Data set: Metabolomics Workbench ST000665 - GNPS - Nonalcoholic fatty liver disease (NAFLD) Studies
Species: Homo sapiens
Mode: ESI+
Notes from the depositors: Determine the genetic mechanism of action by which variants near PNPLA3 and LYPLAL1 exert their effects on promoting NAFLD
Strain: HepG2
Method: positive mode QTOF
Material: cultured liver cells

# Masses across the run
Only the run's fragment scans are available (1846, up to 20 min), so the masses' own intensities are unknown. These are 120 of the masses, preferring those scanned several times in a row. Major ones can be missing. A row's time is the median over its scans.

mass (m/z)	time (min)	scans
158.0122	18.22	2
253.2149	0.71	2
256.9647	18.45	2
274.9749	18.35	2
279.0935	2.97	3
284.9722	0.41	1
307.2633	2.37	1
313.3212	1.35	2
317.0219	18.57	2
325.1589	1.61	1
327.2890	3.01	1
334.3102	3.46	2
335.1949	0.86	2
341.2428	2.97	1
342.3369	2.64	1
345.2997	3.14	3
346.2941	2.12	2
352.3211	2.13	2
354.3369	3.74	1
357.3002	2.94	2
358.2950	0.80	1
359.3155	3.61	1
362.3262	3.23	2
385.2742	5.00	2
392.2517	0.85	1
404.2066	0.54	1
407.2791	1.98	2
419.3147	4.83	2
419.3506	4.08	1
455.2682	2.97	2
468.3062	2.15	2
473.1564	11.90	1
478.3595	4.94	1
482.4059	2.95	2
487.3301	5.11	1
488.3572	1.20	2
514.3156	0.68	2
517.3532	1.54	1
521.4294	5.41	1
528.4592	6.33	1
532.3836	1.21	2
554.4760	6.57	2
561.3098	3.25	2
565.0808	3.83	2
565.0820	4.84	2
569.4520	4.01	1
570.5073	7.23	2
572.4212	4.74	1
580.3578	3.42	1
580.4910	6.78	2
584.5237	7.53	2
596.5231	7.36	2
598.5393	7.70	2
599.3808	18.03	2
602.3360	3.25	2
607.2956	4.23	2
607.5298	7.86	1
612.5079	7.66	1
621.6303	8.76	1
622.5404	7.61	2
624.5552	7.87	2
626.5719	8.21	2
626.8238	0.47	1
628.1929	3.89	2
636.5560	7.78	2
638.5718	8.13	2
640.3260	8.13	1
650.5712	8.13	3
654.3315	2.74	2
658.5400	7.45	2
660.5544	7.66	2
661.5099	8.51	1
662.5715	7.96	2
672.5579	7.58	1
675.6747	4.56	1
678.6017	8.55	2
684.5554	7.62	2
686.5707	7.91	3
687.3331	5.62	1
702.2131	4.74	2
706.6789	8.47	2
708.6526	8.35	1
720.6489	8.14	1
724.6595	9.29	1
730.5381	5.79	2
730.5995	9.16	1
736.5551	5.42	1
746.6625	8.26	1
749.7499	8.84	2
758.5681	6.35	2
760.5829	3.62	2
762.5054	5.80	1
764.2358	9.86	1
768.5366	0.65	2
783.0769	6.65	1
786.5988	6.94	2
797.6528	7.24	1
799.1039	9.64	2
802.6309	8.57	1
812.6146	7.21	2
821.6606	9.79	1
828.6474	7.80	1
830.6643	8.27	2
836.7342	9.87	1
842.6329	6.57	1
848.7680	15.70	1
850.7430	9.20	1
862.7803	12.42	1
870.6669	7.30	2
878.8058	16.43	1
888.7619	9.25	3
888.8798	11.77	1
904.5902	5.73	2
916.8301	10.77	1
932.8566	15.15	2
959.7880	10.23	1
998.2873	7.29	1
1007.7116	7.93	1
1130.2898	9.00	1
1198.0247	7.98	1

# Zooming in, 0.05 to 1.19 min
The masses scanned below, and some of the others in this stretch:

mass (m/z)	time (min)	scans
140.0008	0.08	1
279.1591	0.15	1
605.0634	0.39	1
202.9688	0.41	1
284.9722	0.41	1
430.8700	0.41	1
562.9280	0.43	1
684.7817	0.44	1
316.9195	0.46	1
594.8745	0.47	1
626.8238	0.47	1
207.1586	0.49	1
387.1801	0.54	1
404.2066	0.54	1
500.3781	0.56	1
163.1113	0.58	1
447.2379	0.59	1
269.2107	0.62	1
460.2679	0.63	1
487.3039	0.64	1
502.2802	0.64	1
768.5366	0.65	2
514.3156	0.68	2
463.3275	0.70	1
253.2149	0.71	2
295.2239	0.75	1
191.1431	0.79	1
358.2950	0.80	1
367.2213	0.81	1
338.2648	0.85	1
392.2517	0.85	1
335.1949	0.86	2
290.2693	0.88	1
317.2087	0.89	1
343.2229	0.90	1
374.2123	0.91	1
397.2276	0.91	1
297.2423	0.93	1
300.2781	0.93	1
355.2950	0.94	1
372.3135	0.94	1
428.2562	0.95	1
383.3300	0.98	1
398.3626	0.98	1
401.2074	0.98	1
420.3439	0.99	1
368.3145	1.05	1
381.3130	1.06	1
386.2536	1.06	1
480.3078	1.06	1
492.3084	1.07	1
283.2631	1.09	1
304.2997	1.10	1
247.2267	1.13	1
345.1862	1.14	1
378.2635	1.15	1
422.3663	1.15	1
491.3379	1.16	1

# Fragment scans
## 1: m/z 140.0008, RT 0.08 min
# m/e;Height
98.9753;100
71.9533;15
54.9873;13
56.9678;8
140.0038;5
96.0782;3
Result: Reads as inorganic or metal-containing ion. Confidence 0.80.

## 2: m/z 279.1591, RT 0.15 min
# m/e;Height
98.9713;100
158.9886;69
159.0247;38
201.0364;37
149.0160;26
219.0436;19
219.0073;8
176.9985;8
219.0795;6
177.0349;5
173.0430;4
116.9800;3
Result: Reads as calcium adduct ion (CaC10H27N2O4+). A better scan would help confirm this. Confidence 0.70.

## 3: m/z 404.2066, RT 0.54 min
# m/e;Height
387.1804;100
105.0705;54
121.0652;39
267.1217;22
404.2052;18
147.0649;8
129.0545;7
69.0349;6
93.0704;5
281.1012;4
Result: C22H30NO6+; most likely C22H26O6 as [M+NH4]+. No structure assigned. Confidence 0.99.
Peaks: 93.0704 C7H9+; 105.0705 C8H9+; 121.0652 C8H9O+; 129.0545 C6H9O3+; 147.0649 C6H11O4+; 267.1217 C14H19O5+ (loss of C8H11NO); 387.1804 C22H27O6+ (loss of NH3); 404.2052 C22H30NO6+ precursor
Possible structures for C22H26O6 [M+NH4]+ (probability): 47% Cc1ccc(C2OC3COC(c4ccc(C)cc4)OC3C(C(O)CO)O2)cc1; 6% Cc1cccc(C2OC3COC(c4cccc(C)c4)OC3C(C(O)CO)O2)c1; 5% Cc1ccccc1C1OC2COC(c3ccccc3C)OC2C(C(O)CO)O1; 4% Cc1ccc(C2OCC(C3OC(c4ccc(C)cc4)OC3C(O)CO)O2)cc1; 38% not listed

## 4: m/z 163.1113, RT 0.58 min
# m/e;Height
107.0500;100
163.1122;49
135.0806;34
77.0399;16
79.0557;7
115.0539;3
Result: The ion is C11H15O+. Confidence 0.91.
Peaks: 107.0500 C7H7O+ (loss of C4H8); 135.0806 C9H11O+ (loss of C2H4); 163.1122 C11H15O+ precursor

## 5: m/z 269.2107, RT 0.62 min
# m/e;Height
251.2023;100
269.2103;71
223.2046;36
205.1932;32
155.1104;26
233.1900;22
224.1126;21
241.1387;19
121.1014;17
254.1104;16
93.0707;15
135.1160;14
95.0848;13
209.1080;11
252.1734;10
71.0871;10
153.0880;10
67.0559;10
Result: The ion is C16H29O3+. Confidence 0.98.
Peaks: 93.0707 C7H9+ (loss of C9H20O3); 95.0848 C7H11+ (loss of C9H18O3); 121.1014 C9H13+ (loss of C7H16O3); 135.1160 C10H15+ (loss of C6H14O3); 223.2046 C15H27O+ (loss of CH2O2); 233.1900 C16H25O+ (loss of 2 H2O); 251.2023 C16H27O2+ (loss of H2O); 269.2103 C16H29O3+ precursor

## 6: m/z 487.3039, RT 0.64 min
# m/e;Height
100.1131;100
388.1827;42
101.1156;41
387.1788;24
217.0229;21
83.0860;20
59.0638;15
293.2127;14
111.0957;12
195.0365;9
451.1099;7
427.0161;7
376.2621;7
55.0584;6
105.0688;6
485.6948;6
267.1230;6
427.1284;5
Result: By mass alone: 100.1131 C6H14N+, 83.0860 C6H11+. Formula: undetermined. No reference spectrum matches.

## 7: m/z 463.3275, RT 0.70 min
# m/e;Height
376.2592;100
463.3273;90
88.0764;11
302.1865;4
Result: By mass alone: 88.0764 C4H10NO+. Tentative formulas, best first: C25H43N4O4+ 0.23. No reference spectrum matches.

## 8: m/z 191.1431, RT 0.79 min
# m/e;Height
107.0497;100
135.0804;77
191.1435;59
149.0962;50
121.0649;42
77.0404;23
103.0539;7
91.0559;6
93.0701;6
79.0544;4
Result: The ion is C13H19O+. Confidence 1.00.
Peaks: 93.0701 C7H9+ (loss of C6H10O); 103.0539 C8H7+ (loss of C5H12O); 107.0497 C7H7O+ (loss of C6H12); 121.0649 C8H9O+ (loss of C5H10); 135.0804 C9H11O+ (loss of C4H8); 149.0962 C10H13O+ (loss of C3H6); 191.1435 C13H19O+ precursor

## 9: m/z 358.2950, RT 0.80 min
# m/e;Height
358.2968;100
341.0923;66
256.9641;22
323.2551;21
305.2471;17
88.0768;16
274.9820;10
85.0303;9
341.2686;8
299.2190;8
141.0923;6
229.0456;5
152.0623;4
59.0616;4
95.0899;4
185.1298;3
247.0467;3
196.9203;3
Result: Best ion formula, uncertain: C20H40NO4+. The call may need more than this one scan.

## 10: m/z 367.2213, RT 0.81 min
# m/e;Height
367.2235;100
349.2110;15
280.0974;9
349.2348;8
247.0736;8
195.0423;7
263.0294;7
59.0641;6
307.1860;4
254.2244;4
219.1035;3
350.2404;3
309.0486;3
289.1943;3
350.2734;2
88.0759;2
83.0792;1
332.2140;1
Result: Mass differences fit H2O to 349.2110. By mass alone: 88.0759 C4H10NO+. Formula: undetermined. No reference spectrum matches.

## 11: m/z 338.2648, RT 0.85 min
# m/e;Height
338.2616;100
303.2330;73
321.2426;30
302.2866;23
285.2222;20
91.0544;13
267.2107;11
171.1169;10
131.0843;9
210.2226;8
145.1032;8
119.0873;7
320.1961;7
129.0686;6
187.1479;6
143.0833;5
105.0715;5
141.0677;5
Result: By mass alone: 91.0544 C7H7+. Often a marker: 91.0544 (benzyl or tropylium); isomers are possible. Formula: undetermined. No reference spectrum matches.

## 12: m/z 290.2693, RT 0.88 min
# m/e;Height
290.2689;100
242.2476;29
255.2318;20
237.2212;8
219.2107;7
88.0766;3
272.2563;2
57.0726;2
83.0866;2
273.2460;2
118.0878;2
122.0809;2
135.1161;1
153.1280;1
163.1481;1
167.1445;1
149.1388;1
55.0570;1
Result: The ion is C16H36NO3+. Confidence 1.00.
Peaks: 83.0866 C6H11+; 135.1161 C10H15+; 153.1280 C10H17O+; 219.2107 C16H27+; 237.2212 C16H29O+ (loss of 2 H2O + NH3); 242.2476 C15H32NO+ (loss of CH4O2); 255.2318 C16H31O2+ (loss of H2O + NH3); 290.2689 C16H36NO3+ precursor

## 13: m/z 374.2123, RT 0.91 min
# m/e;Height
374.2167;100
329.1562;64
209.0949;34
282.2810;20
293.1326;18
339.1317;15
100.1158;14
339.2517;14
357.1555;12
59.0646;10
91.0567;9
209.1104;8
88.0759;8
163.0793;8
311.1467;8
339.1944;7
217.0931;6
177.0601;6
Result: Mass differences fit C2H7N to 329.1562. By mass alone: 88.0759 C4H10NO+. Formula: undetermined. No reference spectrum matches.

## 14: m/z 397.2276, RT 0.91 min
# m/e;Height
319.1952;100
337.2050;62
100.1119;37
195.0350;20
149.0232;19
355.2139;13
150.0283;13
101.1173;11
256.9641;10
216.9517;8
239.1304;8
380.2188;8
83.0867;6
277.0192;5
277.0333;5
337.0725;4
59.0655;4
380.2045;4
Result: By mass alone: 100.1119 C6H14N+, 83.0867 C6H11+. Formula: undetermined. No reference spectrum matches.

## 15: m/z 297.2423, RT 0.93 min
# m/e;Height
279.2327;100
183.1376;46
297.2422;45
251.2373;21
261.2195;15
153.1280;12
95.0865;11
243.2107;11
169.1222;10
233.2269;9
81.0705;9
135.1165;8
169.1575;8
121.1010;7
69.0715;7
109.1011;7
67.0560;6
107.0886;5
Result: C18H33O3+; most likely C18H32O3 as [M+H]+. No structure assigned. Confidence 0.82.
Peaks: 81.0705 C6H9+; 95.0865 C7H11+; 109.1011 C8H13+ (loss of C10H20O3); 121.1010 C9H13+ (loss of C9H20O3); 135.1165 C10H15+ (loss of C8H18O3); 153.1280 C10H17O+ (loss of C8H16O2); 169.1222 C10H17O2+ (loss of C8H16O); 183.1376 C11H19O2+ (loss of C7H14O); 233.2269 C17H29+ (loss of CH2O2 + H2O); 243.2107 C18H27+ (loss of 3 H2O); 251.2373 C17H31O+ (loss of CH2O2); 279.2327 C18H31O2+ (loss of H2O); 297.2422 C18H33O3+ precursor

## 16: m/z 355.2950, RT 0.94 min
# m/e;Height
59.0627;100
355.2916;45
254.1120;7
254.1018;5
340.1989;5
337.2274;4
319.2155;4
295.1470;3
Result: Best ion formula, uncertain: C20H39N2O3+. Another ion of the same compound would help confirm this.

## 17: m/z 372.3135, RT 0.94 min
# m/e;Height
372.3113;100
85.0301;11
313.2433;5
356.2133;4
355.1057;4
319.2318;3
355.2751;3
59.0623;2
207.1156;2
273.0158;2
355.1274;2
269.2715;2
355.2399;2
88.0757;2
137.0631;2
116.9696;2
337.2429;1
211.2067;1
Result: By mass alone: 88.0757 C4H10NO+. Formula: undetermined. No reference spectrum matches.

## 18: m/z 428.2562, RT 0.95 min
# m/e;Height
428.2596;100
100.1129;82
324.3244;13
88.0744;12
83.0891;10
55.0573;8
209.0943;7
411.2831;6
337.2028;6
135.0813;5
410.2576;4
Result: By mass alone: 135.0813 C9H11O+, 100.1129 C6H14N+. Formula: undetermined. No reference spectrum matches.

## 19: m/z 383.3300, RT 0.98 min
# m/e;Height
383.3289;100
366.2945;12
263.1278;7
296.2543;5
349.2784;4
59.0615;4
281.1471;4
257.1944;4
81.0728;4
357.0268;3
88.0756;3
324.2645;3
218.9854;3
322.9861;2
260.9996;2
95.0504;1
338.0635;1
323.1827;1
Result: By mass alone: 95.0504 C6H7O+, 88.0756 C4H10NO+, 59.0615 C2H7N2+. Formula: undetermined. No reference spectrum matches.

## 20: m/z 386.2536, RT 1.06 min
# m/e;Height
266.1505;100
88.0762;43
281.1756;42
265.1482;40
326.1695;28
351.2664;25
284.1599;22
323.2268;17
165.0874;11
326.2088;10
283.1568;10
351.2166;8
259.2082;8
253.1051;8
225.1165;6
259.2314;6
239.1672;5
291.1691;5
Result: By mass alone: 88.0762 C4H10NO+. Tentative formulas, best first: C20H36NO6+ 0.16. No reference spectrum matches.

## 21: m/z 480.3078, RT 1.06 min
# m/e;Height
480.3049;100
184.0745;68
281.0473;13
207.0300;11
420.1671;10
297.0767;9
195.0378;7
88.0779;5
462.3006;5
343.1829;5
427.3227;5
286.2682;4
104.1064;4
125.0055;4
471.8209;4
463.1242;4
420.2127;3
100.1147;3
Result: Lipid: LPC 15:1 (C23H46NO7P, [M+H]+).
Peaks: 104.1064 C5H14NO+; 184.0745 C5H15NO4P+; 462.3006 C23H45NO6P+ (loss of H2O); 480.3049 C23H47NO7P+ precursor

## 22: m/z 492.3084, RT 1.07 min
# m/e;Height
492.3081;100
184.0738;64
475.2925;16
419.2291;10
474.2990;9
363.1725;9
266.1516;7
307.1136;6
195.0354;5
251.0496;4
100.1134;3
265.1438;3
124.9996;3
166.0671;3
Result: lysophosphatidylcholine; LPC 16:2; C24H46NO7P; [M+H]+.
Peaks: 124.9996 C2H6O4P+; 184.0738 C5H15NO4P+; 265.1438 C15H21O4+; 266.1516 C11H25NO4P+; 474.2990 C24H45NO6P+ (loss of H2O); 492.3081 C24H47NO7P+ precursor

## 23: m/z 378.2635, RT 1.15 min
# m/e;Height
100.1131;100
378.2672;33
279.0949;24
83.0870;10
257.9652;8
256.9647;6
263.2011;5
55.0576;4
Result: C22H36NO4+; most likely C22H35NO4 as [M+H]+. No structure assigned. Confidence 0.94. Class: Benzene and substituted derivatives.
Peaks: 100.1131 C6H14N+; 263.2011 C17H27O2+ (loss of C5H9NO2); 378.2672 C22H36NO4+ precursor

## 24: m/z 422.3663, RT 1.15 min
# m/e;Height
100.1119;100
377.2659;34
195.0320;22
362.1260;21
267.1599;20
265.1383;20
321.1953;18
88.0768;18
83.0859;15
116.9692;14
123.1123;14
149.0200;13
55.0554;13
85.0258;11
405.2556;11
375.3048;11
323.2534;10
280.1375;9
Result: By mass alone: 100.1119 C6H14N+, 88.0768 C4H10NO+, 83.0859 C6H11+, 55.0554 C4H7+. Formula: undetermined. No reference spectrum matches.

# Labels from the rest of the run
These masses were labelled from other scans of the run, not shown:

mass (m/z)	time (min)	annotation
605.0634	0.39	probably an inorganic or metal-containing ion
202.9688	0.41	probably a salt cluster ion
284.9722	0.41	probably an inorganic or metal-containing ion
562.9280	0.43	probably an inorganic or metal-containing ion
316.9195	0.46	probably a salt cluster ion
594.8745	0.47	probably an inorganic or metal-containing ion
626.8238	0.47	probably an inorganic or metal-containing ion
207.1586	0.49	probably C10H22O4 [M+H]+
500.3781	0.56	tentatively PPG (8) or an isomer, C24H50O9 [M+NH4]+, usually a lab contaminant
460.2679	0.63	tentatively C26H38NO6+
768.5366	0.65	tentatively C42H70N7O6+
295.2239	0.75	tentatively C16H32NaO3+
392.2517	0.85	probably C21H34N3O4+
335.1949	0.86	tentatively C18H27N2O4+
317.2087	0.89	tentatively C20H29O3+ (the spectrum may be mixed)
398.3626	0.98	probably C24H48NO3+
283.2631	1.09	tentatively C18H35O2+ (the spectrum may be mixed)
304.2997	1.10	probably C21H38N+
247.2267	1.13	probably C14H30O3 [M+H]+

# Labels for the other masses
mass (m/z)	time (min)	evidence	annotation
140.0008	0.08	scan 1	probably an inorganic or metal-containing ion
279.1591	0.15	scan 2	probably a calcium adduct ion
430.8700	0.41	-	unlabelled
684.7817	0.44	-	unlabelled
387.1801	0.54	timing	probably [M+H]+ of the molecule that gives 404.2066 (C22H26O6)
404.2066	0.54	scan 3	probably C22H26O6 [M+NH4]+
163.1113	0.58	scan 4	C11H15O+
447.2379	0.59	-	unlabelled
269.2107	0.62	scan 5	C16H29O3+
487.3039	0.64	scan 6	unlabelled
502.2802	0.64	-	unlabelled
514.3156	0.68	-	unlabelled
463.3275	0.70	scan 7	unlabelled
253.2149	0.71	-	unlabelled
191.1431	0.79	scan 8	C13H19O+
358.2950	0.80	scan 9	tentatively C20H40NO4+
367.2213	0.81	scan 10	unlabelled
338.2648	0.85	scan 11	unlabelled
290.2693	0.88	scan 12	C16H36NO3+
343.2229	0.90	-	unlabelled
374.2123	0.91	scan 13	unlabelled
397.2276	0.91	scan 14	unlabelled
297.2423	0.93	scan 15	probably C18H32O3 [M+H]+
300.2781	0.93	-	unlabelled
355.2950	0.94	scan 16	tentatively C20H39N2O3+
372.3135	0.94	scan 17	unlabelled
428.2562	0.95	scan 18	unlabelled
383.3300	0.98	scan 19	unlabelled
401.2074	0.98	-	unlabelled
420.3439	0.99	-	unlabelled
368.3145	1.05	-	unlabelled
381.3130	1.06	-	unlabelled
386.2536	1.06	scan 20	unlabelled
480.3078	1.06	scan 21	LPC 15:1, C23H46NO7P [M+H]+
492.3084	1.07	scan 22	LPC 16:2, C24H46NO7P [M+H]+
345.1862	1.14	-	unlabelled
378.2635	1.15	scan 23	probably C22H35NO4 [M+H]+
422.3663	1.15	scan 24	unlabelled
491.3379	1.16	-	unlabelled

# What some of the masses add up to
- At 0.54 min, 2 masses probably come from one molecule, C22H26O6: 404.2066 [M+NH4]+ and 387.1801 [M+H]+.